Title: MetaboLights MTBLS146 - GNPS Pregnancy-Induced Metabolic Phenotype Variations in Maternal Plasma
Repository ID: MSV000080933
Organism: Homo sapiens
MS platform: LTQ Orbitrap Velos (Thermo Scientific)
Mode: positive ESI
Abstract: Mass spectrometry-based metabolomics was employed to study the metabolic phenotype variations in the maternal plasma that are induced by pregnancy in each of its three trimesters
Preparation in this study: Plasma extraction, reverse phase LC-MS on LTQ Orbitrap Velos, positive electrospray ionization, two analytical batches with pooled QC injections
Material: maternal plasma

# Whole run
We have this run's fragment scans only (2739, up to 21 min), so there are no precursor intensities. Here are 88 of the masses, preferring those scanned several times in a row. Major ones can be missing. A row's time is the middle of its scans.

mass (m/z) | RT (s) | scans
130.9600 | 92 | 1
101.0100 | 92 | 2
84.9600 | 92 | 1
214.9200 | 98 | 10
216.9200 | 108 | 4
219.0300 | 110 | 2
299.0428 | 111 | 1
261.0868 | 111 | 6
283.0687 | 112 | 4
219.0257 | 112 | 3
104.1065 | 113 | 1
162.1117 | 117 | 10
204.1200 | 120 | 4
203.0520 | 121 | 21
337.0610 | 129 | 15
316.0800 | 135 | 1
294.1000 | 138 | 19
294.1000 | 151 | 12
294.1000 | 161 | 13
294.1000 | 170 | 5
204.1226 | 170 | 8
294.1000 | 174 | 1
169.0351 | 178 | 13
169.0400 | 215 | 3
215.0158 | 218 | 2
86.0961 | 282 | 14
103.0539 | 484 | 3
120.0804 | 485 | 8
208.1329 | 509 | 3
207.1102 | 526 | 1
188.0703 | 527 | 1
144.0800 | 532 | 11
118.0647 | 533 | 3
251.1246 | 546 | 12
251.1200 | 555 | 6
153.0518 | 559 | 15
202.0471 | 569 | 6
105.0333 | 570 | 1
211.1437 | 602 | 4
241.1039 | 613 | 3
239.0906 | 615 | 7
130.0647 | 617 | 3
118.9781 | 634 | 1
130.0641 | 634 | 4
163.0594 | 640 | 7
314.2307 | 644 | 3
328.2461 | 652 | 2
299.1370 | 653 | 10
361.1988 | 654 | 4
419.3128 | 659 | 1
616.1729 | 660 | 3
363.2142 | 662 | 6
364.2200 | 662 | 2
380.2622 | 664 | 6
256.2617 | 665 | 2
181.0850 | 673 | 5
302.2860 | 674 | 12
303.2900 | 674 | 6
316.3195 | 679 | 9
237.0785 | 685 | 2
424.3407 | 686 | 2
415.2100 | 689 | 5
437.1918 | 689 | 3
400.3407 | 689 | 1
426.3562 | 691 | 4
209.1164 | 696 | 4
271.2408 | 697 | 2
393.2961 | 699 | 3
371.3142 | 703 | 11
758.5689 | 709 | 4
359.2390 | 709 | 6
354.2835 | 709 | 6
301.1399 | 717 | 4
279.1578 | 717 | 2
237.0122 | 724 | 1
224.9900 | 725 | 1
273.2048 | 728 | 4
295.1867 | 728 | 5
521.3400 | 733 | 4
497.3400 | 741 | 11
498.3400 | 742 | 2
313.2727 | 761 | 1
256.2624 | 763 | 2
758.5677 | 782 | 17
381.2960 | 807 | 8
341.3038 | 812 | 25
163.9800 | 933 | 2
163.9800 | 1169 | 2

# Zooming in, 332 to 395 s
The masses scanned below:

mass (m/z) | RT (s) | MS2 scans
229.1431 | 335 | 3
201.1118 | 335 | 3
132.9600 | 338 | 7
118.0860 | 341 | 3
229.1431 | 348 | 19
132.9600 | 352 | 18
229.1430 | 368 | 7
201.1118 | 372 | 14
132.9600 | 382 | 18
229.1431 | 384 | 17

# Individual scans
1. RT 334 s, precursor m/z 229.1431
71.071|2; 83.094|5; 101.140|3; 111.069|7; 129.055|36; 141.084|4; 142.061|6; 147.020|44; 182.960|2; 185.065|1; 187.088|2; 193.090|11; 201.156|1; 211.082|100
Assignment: Ion formula probably C12H21O4+. This scan alone may not settle the call. Some main peaks are unassigned, so the spectrum may be mixed.

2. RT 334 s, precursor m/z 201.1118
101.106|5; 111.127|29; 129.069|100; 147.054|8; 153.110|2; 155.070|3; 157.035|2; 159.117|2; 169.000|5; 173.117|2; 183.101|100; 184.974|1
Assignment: Ion formula probably C10H17O4+. This scan alone may not settle the call.
Annotated peaks: 183.101 = C10H15O3+ (loss of H2O); 129.069 = C10H9+

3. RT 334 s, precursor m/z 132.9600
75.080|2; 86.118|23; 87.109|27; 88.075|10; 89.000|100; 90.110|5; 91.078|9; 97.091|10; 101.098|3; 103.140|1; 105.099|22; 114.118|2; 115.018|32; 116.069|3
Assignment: Likely inorganic or metal-containing ion. This scan alone may not settle the call.

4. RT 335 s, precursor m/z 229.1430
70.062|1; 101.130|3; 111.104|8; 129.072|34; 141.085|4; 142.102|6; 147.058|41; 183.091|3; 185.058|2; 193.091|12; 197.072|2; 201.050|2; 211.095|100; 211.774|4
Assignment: Ion formula probably C12H21O4+. This scan alone may not settle the call. Some main peaks are unassigned, so the spectrum may be mixed.

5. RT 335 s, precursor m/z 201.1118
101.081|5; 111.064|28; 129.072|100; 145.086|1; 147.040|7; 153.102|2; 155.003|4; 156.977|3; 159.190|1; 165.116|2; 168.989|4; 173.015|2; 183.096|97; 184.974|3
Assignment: Ion formula probably C10H17O4+. This scan alone may not settle the call. Some main peaks are unassigned, so the spectrum may be mixed.

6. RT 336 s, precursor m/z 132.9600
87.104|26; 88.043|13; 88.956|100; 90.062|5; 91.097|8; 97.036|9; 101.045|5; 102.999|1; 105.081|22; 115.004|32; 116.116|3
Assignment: Likely inorganic or metal-containing ion. This scan alone may not settle the call.

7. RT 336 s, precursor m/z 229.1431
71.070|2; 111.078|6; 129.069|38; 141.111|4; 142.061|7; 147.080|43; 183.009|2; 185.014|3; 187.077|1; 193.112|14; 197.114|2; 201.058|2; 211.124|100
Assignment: Ion formula probably C12H21O4+. This scan alone may not settle the call. Some main peaks are unassigned, so the spectrum may be mixed.

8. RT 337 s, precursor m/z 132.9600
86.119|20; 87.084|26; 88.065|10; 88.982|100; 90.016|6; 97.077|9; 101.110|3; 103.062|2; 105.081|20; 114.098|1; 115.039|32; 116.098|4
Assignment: Likely inorganic or metal-containing ion. This scan alone may not settle the call.

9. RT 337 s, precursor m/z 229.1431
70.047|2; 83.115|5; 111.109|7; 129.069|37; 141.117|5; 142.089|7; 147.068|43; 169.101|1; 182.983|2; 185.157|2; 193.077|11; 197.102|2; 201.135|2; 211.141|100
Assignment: Ion formula probably C12H21O4+. This scan alone may not settle the call. Some main peaks are unassigned, so the spectrum may be mixed.

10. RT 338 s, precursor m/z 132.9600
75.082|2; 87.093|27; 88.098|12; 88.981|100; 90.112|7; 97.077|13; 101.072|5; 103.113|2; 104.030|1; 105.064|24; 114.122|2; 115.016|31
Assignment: Likely inorganic or metal-containing ion. This scan alone may not settle the call.

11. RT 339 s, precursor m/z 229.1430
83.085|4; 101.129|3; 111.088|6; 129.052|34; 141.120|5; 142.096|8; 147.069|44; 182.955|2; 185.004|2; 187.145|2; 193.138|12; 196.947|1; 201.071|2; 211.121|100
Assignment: The ion is C12H21O4+. This scan alone may not settle the call. Some main peaks are unassigned, so the spectrum may be mixed.

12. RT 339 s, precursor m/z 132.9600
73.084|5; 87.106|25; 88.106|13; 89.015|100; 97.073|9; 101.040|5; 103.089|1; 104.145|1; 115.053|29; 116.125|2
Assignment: Likely inorganic or metal-containing ion. This scan alone may not settle the call.

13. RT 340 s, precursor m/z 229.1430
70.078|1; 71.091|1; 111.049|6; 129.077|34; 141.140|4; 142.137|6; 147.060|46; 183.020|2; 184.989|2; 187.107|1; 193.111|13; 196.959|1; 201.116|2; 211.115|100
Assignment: The ion is C12H21O4+. This scan alone may not settle the call. Some main peaks are unassigned, so the spectrum may be mixed.

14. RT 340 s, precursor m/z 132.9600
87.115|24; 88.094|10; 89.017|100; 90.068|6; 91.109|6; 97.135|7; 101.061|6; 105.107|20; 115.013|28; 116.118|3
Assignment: Likely inorganic or metal-containing ion. This scan alone may not settle the call.

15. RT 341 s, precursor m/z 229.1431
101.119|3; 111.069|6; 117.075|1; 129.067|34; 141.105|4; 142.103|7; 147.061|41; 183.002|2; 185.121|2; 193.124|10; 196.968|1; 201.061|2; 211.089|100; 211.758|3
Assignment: The ion is C12H21O4+. This scan alone may not settle the call. Some main peaks are unassigned, so the spectrum may be mixed.

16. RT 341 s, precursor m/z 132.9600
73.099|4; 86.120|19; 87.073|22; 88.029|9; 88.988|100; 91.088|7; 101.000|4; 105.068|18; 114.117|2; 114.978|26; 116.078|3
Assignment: Likely inorganic or metal-containing ion. This scan alone may not settle the call.

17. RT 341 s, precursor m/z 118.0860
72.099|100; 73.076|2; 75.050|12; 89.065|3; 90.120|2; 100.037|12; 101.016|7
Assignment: Ion formula probably C5H12NO2+. Some main peaks are unassigned, so the spectrum may be mixed.

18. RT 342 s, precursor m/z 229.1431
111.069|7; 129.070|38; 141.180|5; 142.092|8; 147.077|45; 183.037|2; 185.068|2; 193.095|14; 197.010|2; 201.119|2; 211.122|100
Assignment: Ion formula probably C12H21O4+. This scan alone may not settle the call. Some main peaks are unassigned, so the spectrum may be mixed.

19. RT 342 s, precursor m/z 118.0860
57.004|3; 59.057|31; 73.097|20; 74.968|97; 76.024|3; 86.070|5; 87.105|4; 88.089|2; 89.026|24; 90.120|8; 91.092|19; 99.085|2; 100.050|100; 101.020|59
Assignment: Ion formula probably C5H12NO2+. Some main peaks are unassigned, so the spectrum may be mixed.

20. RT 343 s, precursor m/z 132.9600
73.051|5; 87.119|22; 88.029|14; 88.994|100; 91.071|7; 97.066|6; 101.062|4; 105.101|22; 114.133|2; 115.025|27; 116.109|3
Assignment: Likely inorganic or metal-containing ion. This scan alone may not settle the call.

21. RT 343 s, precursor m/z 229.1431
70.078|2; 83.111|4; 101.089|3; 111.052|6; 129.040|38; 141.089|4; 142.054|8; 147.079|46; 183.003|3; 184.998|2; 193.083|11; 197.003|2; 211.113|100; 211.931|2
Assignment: Ion formula probably C12H21O4+. This scan alone may not settle the call. Some main peaks are unassigned, so the spectrum may be mixed.

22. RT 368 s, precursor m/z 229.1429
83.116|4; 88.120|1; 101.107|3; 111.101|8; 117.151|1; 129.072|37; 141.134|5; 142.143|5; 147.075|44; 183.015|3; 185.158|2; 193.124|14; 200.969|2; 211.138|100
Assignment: Ion formula probably C12H21O4+. This scan alone may not settle the call. Some main peaks are unassigned, so the spectrum may be mixed.

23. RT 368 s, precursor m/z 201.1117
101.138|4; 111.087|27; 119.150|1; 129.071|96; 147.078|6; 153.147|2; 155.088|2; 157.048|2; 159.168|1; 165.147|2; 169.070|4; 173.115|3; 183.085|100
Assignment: Ion formula probably C10H17O4+. This scan alone may not settle the call. Some main peaks are unassigned, so the spectrum may be mixed.

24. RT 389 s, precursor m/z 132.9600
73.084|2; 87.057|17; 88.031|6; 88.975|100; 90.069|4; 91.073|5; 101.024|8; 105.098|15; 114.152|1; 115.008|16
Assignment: Likely inorganic or metal-containing ion. This scan alone may not settle the call.

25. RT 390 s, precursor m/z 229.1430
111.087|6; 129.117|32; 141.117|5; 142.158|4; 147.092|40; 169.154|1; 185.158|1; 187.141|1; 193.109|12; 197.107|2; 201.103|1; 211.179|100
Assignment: The ion is C12H21O4+. This scan alone may not settle the call. Some main peaks are unassigned, so the spectrum may be mixed.

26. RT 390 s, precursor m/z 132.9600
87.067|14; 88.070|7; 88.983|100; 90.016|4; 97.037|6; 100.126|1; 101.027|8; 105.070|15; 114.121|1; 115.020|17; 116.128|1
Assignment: Likely inorganic or metal-containing ion. This scan alone may not settle the call.

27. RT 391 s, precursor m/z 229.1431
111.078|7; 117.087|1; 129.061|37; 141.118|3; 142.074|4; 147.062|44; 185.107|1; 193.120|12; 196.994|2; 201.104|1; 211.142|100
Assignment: Ion formula probably C12H21O4+. This scan alone may not settle the call. Some main peaks are unassigned, so the spectrum may be mixed.

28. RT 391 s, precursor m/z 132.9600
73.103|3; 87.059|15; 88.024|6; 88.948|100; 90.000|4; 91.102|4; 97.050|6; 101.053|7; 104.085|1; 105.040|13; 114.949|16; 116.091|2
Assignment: Likely inorganic or metal-containing ion.

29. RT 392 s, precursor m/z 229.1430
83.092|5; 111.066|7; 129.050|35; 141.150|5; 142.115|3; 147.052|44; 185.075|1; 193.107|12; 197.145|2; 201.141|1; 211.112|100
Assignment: Ion formula probably C12H21O4+. This scan alone may not settle the call. Some main peaks are unassigned, so the spectrum may be mixed.

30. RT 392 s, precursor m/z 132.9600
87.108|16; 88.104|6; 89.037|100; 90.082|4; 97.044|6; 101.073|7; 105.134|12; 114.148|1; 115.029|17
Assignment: Likely inorganic or metal-containing ion. This scan alone may not settle the call.

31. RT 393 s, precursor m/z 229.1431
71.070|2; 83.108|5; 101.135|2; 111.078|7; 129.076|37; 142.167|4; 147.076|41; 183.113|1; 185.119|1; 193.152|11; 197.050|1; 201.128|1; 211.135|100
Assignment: Ion formula probably C12H21O4+. This scan alone may not settle the call.
Annotated peaks: 211.135 = C12H19O3+ (loss of H2O)

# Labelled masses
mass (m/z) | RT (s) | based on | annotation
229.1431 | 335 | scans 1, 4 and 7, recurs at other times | tentatively C12H21O4+ (the spectrum may be mixed) (perhaps background, or a peak's tail)
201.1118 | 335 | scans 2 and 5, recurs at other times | tentatively C10H17O4+ (perhaps background, or a peak's tail)
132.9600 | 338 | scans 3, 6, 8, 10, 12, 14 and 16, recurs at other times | probably an inorganic or metal-containing ion (perhaps background, or a peak's tail)
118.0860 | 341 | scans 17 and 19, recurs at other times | tentatively C5H12NO2+ (the spectrum may be mixed) (perhaps background, or a peak's tail)
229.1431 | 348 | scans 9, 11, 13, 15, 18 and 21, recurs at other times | tentatively C12H21O4+ (the spectrum may be mixed) (perhaps background, or a peak's tail)
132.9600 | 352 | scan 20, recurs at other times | probably an inorganic or metal-containing ion (perhaps background, or a peak's tail)
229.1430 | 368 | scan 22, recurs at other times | tentatively C12H21O4+ (the spectrum may be mixed) (perhaps background, or a peak's tail)
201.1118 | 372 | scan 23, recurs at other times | tentatively C10H17O4+ (the spectrum may be mixed) (perhaps background, or a peak's tail)
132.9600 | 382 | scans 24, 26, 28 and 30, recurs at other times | probably an inorganic or metal-containing ion (perhaps background, or a peak's tail)
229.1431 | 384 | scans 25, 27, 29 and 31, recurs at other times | probably C12H21O4+ (the spectrum may be mixed) (perhaps background, or a peak's tail)